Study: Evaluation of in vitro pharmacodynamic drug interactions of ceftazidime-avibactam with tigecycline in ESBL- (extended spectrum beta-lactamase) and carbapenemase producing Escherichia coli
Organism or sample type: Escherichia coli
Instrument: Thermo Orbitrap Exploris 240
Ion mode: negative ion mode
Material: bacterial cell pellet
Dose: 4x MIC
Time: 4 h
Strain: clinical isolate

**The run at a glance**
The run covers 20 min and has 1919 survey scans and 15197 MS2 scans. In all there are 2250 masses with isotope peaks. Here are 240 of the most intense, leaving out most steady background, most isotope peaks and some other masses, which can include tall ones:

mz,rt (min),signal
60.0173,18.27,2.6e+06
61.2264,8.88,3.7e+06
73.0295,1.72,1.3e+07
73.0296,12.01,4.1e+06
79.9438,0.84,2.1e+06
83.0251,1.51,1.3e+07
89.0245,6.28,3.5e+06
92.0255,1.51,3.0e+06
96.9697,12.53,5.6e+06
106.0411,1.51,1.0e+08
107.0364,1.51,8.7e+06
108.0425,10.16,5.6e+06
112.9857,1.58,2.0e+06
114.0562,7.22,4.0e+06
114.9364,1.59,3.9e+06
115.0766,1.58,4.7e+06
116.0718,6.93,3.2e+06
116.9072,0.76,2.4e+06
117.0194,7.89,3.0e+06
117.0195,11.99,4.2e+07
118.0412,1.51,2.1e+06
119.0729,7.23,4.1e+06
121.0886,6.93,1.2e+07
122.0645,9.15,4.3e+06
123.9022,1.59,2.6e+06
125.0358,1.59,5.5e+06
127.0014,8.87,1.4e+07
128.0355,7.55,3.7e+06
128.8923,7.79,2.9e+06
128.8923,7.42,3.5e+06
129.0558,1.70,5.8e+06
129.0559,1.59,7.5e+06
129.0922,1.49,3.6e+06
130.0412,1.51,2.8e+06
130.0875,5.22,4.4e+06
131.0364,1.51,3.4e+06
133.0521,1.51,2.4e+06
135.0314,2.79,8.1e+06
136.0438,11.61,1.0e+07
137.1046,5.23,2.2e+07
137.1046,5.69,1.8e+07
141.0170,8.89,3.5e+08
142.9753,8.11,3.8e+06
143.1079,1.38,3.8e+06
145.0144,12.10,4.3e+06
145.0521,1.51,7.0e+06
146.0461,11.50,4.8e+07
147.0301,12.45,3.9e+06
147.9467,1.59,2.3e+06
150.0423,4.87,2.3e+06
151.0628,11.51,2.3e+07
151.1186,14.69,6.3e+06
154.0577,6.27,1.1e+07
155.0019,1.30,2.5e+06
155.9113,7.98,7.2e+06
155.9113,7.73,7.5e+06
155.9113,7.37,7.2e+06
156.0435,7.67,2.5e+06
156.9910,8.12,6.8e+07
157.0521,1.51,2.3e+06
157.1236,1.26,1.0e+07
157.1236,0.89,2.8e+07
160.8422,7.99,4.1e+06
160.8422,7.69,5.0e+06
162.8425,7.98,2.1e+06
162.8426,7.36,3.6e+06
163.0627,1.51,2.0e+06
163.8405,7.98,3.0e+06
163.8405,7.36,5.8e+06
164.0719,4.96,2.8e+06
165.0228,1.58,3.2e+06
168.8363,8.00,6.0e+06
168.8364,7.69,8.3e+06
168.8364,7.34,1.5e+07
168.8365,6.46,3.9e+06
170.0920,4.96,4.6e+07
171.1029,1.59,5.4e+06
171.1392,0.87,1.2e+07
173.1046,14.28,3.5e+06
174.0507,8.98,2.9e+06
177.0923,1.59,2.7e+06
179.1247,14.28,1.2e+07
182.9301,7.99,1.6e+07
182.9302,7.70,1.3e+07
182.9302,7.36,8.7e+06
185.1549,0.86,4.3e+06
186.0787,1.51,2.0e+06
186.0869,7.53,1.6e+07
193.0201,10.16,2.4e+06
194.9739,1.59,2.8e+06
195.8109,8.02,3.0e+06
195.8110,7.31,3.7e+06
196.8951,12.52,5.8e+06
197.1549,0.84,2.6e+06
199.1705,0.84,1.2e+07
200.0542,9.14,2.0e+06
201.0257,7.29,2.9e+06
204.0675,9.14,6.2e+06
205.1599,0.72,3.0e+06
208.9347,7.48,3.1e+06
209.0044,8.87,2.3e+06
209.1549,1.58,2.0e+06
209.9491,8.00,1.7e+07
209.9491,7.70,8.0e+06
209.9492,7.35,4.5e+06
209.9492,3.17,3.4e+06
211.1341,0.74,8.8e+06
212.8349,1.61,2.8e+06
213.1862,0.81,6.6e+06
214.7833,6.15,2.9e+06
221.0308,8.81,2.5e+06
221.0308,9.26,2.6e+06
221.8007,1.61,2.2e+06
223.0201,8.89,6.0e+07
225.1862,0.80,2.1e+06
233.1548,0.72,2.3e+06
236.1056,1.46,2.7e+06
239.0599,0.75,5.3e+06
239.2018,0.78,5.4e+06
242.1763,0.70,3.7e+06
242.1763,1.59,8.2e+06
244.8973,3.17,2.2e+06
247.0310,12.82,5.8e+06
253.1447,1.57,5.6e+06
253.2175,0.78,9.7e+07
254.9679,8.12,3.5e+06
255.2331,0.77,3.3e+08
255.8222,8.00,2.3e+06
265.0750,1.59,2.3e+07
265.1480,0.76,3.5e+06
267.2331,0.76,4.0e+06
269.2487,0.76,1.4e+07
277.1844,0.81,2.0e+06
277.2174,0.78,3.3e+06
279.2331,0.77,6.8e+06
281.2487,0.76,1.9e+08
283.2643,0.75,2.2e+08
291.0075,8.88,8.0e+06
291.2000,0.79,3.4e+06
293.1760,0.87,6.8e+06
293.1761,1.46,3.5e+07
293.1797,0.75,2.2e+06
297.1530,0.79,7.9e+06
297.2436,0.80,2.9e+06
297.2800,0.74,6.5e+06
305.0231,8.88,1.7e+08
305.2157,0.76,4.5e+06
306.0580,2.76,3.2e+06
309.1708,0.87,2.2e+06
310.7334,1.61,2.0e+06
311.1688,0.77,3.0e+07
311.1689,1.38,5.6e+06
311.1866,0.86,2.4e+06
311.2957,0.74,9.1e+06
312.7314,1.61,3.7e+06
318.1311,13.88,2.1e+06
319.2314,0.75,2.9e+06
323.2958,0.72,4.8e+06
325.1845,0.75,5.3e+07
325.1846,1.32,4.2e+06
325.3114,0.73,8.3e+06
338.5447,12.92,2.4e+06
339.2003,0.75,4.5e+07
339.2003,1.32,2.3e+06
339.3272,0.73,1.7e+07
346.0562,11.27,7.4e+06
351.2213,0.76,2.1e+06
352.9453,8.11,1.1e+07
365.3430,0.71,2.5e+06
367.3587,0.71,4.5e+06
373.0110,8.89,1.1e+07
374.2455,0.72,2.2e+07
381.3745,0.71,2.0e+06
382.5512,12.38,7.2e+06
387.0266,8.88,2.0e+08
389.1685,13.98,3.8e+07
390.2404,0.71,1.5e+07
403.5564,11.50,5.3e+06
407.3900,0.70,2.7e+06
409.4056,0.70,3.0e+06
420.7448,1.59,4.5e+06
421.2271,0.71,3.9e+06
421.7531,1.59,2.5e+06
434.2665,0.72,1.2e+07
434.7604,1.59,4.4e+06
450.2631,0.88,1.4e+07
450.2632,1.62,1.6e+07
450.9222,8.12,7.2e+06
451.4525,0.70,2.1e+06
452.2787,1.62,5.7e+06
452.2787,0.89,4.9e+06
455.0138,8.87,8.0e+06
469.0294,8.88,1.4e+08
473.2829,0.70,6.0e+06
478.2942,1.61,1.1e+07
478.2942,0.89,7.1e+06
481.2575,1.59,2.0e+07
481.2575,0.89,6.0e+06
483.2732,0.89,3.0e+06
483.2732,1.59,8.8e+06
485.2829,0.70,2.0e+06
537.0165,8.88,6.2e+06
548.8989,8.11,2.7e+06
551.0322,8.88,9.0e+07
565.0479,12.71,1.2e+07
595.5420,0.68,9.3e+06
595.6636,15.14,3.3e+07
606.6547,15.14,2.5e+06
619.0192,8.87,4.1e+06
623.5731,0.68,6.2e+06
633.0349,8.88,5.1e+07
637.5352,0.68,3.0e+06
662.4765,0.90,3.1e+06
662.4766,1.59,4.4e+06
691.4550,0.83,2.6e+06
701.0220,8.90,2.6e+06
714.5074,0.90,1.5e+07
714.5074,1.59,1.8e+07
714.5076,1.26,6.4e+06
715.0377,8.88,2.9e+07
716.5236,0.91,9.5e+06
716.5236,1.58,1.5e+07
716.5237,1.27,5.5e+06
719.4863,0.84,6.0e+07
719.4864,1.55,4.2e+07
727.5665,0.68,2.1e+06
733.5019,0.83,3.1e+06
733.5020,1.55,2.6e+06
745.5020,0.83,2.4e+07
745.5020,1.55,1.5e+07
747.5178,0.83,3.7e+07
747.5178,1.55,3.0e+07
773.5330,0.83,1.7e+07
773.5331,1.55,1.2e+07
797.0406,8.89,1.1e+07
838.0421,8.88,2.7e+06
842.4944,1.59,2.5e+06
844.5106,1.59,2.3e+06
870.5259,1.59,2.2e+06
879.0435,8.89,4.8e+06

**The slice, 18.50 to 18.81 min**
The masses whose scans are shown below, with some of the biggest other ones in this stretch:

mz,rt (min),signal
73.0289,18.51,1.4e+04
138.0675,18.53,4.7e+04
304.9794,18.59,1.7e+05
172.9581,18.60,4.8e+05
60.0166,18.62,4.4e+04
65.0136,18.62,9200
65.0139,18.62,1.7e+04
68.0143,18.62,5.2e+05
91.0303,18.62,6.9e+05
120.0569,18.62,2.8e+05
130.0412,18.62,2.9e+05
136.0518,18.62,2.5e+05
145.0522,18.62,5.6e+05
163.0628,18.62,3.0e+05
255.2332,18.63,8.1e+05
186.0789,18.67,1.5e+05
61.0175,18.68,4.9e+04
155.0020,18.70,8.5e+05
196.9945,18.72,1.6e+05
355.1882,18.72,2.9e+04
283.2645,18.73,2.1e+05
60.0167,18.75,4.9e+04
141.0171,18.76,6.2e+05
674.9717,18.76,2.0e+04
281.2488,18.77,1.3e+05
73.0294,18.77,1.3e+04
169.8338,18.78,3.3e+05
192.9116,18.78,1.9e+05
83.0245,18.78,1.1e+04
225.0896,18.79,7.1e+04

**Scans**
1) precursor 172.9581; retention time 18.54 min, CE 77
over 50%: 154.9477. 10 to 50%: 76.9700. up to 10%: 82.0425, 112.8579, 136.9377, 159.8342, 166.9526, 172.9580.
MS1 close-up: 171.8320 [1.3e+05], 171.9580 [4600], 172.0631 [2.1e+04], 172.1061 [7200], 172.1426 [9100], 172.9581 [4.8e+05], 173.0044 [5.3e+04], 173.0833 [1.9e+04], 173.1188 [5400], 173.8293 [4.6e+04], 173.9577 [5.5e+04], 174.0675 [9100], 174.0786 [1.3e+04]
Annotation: Tentative composition C2H5O5S2-. A better scan would help confirm this. (p = 0.87).
Peak formulas, by exact mass: m/z 76.9700 CHO2S- loss of CH4O3S | m/z 154.9477 C2H3O4S2- loss of H2O | m/z 172.9580 C2H5O5S2- (precursor)

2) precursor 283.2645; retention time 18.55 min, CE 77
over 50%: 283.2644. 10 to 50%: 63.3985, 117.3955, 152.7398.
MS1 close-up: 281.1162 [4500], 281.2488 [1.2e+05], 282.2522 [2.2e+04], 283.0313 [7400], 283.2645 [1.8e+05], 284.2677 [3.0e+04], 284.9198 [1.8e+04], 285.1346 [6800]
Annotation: Ion formula C18H35O2-; adduct and structure open. A better scan would help confirm this.

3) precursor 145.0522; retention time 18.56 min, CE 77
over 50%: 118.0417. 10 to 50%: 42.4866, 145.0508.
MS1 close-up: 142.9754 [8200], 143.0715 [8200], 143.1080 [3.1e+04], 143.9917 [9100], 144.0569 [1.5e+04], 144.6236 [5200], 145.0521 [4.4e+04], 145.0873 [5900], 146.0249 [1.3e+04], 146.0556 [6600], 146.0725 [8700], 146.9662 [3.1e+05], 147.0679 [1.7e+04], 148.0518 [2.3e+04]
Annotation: Likely formula C7H6N4 ([M-H]-, ion C7H5N4-). A better scan would help confirm this. (p = 0.92).
Peak formulas, by exact mass: m/z 118.0417 C6H4N3- loss of HCN | m/z 145.0508 C7H5N4- (precursor)

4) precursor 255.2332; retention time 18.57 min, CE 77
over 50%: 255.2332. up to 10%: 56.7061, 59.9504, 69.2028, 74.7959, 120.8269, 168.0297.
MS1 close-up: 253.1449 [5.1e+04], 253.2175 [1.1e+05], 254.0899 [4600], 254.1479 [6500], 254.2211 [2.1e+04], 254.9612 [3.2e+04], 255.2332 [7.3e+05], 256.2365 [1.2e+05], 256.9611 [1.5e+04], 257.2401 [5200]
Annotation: Ion formula C16H31O2-; adduct and structure open. A better scan would help confirm this.

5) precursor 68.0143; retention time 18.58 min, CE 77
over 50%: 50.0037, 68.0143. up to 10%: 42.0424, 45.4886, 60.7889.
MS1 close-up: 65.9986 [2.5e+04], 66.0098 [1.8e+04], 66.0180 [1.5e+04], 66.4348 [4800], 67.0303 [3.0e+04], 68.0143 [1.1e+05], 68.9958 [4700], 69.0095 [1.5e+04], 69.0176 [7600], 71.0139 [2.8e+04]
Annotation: Likely formula C3H3NO ([M-H]-, ion C3H2NO-). (p = 0.91).
Peak formulas, by exact mass: m/z 50.0037 C3N- loss of H2O | m/z 68.0143 C3H2NO- (precursor)

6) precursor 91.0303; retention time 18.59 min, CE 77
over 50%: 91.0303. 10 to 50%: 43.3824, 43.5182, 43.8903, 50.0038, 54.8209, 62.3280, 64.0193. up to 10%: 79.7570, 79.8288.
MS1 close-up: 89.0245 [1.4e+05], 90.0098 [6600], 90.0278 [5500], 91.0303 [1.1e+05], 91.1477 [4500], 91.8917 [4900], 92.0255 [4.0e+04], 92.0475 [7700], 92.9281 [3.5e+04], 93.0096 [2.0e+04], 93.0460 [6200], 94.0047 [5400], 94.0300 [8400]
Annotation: Likely formula C5H4N2 ([M-H]-, ion C5H3N2-).

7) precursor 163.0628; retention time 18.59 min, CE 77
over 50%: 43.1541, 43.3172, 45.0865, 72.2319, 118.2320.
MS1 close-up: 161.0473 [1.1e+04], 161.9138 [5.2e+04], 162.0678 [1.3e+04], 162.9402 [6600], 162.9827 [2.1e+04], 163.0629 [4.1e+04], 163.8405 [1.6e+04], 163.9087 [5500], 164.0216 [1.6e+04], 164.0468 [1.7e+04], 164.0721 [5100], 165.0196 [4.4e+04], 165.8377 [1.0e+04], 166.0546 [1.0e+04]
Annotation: Tentative composition C7H7N4O-. A better scan would help confirm this. Much of the strong signal is not assigned to this ion.

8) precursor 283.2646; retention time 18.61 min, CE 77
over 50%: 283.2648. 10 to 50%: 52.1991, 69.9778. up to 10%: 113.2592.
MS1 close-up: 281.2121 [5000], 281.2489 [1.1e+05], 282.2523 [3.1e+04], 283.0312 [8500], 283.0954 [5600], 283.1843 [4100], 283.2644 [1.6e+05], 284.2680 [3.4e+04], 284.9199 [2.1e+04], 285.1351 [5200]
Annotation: Tentative composition C18H35O2-. A better scan would help confirm this.

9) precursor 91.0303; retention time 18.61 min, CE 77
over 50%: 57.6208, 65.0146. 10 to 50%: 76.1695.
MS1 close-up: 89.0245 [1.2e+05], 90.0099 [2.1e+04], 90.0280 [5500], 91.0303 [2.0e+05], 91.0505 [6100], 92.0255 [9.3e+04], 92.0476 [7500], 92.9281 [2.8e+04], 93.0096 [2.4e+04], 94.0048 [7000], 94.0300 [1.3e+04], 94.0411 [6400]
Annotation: Likely formula C5H4N2 ([M-H]-, ion C5H3N2-). A better scan would help confirm this. (p = 0.89).
Peak formulas, by exact mass: m/z 65.0146 C3HN2- loss of C2H2
Candidates for C5H4N2 [M-H]-, with the chance of each: 0.39 Pyrrole-2-carbonitrile, N#Cc1ccc[nH]1 | 0.09 1H-pyrrole-3-carbonitrile, N#Cc1cc[nH]c1 | 0.04 4-isocyanobuta-1,3-dien-1-imine, [C-]#[N+]C=CC=C=N | 0.48 other

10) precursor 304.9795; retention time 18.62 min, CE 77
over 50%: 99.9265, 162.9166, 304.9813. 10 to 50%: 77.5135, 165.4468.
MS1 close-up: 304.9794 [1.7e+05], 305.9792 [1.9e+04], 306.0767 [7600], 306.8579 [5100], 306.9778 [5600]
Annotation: Likely inorganic or metal-containing ion. A better scan would help confirm this. (p = 0.78)

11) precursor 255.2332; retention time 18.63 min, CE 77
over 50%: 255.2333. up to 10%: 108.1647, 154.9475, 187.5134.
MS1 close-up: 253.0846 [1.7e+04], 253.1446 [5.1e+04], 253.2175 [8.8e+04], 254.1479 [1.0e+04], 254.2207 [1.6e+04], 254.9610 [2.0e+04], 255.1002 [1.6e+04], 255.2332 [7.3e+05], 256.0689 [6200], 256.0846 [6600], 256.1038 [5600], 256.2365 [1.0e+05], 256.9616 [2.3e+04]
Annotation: Ion formula C16H31O2-; adduct and structure open. A better scan would help confirm this.

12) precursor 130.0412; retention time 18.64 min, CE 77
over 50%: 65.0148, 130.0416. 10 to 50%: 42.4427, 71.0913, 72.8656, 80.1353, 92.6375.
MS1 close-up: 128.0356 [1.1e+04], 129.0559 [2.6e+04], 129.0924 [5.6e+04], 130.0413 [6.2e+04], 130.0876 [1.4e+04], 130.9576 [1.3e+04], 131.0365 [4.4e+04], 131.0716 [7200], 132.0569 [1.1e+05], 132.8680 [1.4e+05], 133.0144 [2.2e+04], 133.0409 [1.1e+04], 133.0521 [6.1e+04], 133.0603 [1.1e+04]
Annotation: Ion formula C7H4N3-; adduct and structure open. A better scan would help confirm this.

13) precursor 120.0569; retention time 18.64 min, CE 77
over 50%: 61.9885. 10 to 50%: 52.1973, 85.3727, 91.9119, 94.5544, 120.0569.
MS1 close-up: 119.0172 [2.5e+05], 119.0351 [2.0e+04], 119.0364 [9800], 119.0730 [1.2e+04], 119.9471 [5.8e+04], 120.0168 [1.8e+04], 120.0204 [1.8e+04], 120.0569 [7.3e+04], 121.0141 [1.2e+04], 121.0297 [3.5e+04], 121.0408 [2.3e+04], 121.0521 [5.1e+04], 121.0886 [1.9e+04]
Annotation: Ion formula C6H6N3-; adduct and structure open. A better scan would help confirm this. Much of the strong signal is not assigned to this ion. The spectrum may be mixed.

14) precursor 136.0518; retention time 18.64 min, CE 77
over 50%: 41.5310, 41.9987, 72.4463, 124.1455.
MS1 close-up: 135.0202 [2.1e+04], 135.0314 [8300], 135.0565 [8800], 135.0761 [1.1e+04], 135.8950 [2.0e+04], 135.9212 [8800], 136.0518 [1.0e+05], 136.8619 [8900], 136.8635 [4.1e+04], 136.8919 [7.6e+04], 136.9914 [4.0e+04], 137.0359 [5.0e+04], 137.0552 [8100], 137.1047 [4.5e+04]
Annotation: Tentative composition C6H6N3O-. A better scan would help confirm this.

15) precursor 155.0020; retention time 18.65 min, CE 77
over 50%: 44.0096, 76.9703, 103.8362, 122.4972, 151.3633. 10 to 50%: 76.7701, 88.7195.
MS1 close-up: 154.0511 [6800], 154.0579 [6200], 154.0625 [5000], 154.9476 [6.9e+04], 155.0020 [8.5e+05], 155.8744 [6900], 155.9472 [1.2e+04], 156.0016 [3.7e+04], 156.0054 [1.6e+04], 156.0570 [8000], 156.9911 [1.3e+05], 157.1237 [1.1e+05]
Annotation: Tentative composition C3H7O5S-. A better scan would help confirm this.

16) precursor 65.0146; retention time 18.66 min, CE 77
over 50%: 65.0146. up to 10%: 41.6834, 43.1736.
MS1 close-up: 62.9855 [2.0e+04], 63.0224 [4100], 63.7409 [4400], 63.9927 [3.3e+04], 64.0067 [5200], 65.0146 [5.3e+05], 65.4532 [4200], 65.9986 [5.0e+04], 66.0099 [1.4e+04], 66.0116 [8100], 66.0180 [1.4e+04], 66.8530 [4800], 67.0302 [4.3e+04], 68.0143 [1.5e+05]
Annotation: Ion formula C3HN2-; adduct and structure open. A better scan would help confirm this.

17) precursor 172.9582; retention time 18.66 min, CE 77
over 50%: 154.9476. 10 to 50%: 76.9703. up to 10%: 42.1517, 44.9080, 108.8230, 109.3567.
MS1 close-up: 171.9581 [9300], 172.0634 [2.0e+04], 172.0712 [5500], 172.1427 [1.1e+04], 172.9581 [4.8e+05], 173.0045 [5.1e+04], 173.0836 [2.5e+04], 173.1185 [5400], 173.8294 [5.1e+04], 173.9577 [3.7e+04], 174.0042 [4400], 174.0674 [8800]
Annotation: Tentative composition C2H5O5S2-. A better scan would help confirm this. (p = 0.87).
Peak formulas, by exact mass: m/z 76.9703 CHO2S- loss of CH4O3S | m/z 154.9476 C2H3O4S2- loss of H2O

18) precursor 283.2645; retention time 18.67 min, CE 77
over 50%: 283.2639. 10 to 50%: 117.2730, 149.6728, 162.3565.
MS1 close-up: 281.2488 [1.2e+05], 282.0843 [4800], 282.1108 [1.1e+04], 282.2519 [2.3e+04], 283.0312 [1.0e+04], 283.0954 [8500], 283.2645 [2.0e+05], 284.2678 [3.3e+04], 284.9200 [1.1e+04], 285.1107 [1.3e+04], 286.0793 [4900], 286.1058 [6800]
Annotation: Ion formula C18H35O2-; adduct and structure open. A better scan would help confirm this.

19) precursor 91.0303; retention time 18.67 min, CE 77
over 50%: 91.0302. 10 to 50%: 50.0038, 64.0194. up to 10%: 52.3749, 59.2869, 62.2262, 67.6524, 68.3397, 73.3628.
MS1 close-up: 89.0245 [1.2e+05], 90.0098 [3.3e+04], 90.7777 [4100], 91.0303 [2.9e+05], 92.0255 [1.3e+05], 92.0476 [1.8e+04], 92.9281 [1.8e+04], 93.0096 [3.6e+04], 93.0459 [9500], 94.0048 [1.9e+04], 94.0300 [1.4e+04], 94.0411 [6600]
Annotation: Likely formula C5H4N2 ([M-H]-, ion C5H3N2-).

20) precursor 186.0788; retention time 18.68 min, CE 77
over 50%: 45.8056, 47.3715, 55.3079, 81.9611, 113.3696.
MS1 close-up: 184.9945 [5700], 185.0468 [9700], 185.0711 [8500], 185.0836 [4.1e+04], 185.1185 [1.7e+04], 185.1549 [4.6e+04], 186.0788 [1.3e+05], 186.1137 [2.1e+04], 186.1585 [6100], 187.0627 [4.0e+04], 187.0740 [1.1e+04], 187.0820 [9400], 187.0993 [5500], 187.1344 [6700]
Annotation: Tentative composition C9H8N5-. A better scan would help confirm this. Much of the strong signal is not assigned to this ion.

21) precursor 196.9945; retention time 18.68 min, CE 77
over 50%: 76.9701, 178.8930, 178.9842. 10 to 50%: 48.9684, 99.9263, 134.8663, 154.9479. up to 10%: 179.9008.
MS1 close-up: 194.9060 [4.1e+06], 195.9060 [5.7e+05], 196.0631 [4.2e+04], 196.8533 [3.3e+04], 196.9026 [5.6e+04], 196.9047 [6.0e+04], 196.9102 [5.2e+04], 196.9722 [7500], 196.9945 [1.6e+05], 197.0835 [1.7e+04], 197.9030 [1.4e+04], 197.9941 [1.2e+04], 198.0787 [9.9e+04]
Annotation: Likely inorganic or metal-containing ion. (p = 0.80) The spectrum may be mixed.

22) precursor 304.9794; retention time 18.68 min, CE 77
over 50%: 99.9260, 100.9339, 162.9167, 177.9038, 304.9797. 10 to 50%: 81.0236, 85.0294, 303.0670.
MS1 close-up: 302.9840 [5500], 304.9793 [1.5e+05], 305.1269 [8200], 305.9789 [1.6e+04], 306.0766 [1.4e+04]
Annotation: Likely inorganic or metal-containing ion. (p = 0.80)

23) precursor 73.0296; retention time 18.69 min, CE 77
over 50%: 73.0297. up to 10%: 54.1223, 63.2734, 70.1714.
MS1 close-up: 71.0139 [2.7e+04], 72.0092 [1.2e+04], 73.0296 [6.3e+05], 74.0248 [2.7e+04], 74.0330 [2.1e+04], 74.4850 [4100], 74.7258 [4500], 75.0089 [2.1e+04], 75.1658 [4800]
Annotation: Ion formula C3H5O2-; adduct and structure open. A better scan would help confirm this.

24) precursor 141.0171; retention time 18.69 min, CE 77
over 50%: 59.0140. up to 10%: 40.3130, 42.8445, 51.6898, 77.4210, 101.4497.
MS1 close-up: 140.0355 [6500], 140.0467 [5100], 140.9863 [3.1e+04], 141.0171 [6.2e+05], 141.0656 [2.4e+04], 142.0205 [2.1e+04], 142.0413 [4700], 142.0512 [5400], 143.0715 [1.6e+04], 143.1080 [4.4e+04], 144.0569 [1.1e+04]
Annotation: Tentative composition C4H6NaO4-. Another ion of the same compound would help confirm this. (p = 0.89).
Peak formulas, by exact mass: m/z 59.0140 C2H3O2- loss of C2H3NaO2

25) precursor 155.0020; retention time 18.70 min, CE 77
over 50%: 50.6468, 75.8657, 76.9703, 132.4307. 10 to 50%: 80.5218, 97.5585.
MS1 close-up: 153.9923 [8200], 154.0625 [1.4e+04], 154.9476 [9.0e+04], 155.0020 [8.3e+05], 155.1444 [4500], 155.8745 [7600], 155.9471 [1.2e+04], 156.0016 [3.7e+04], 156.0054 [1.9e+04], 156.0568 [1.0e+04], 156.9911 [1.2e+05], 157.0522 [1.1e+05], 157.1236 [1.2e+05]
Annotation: Tentative composition C3H7O5S-. A better scan would help confirm this.

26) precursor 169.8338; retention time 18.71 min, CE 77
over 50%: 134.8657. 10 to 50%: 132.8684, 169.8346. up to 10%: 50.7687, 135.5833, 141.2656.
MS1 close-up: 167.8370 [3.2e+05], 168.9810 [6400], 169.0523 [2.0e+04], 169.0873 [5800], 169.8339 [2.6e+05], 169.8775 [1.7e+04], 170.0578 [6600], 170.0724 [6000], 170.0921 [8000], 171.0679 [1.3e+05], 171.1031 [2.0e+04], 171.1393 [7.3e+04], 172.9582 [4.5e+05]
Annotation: Likely inorganic or metal-containing ion. A better scan would help confirm this. (p = 0.78)

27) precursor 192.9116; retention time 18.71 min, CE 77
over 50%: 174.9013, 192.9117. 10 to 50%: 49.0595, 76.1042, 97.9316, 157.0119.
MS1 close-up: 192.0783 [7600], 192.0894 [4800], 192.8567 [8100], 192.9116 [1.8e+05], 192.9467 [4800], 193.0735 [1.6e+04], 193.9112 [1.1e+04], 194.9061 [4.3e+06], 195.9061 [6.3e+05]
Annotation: Likely inorganic or metal-containing ion. A better scan would help confirm this. (p = 0.78)

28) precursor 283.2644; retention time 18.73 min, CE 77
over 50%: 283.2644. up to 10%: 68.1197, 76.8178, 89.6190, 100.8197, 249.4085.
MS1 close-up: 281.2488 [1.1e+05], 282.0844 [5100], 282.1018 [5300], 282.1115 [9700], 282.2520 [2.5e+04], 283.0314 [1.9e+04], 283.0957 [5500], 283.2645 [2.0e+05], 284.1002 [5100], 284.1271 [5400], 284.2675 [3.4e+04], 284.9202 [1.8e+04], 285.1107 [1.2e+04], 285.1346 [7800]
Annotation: Tentative composition C18H35O2-. A better scan would help confirm this.

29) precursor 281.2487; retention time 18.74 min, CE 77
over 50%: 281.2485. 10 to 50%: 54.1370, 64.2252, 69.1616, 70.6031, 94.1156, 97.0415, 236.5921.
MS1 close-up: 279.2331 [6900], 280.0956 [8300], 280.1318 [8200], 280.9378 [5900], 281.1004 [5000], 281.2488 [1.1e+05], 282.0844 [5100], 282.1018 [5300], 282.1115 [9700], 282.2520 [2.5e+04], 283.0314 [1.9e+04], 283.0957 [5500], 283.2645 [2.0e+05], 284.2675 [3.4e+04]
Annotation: Ion formula C18H33O2-; adduct and structure open. A better scan would help confirm this. Much of the strong signal is not assigned to this ion.

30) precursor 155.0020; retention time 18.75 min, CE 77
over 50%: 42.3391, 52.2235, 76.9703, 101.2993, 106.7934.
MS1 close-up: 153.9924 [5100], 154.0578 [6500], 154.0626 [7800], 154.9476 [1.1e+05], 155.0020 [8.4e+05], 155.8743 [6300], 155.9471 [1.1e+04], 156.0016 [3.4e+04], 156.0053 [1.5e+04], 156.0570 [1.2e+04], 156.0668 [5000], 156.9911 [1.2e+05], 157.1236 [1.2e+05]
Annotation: Ion formula C3H7O5S-; adduct and structure open. A better scan would help confirm this.

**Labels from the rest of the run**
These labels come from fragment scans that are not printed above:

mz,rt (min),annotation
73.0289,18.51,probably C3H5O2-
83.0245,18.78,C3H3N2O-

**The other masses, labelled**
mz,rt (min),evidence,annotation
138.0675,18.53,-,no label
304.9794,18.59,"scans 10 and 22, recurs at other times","probably an inorganic or metal-containing ion (perhaps background, or a peak's tail)"
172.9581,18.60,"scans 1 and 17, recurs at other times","tentatively C2H5O5S2- (perhaps background, or a peak's tail)"
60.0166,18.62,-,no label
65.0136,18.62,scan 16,probably C3HN2-
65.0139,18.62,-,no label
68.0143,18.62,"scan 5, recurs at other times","probably C3H3NO [M-H]- (perhaps background, or a peak's tail)"
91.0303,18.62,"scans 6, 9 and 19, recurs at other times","probably C5H4N2 [M-H]- (perhaps background, or a peak's tail)"
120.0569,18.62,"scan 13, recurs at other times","probably C6H6N3- (the spectrum may be mixed) (perhaps background, or a peak's tail)"
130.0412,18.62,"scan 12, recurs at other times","probably C7H4N3- (perhaps background, or a peak's tail)"
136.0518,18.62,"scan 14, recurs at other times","tentatively C6H6N3O- (perhaps background, or a peak's tail)"
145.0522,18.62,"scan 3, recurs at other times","probably C7H6N4 [M-H]- (perhaps background, or a peak's tail)"
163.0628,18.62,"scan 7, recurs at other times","tentatively C7H7N4O- (the spectrum may be mixed) (perhaps background, or a peak's tail)"
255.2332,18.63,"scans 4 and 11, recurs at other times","probably C16H31O2- (perhaps background, or a peak's tail)"
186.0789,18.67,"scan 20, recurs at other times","tentatively C9H8N5- (the spectrum may be mixed) (perhaps background, or a peak's tail)"
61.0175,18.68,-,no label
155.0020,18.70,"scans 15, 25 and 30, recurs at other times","tentatively C3H7O5S- (perhaps background, or a peak's tail)"
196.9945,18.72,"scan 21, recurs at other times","probably an inorganic or metal-containing ion (perhaps background, or a peak's tail)"
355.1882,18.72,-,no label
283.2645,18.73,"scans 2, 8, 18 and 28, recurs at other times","probably C18H35O2- (perhaps background, or a peak's tail)"
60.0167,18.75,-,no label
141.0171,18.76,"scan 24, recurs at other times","tentatively C4H6NaO4- (perhaps background, or a peak's tail)"
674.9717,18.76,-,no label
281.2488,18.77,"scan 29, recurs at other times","probably C18H33O2- (the spectrum may be mixed) (perhaps background, or a peak's tail)"
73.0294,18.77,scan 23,probably C3H5O2-
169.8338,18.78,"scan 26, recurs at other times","probably an inorganic or metal-containing ion (perhaps background, or a peak's tail)"
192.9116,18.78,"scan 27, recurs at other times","probably an inorganic or metal-containing ion (perhaps background, or a peak's tail)"
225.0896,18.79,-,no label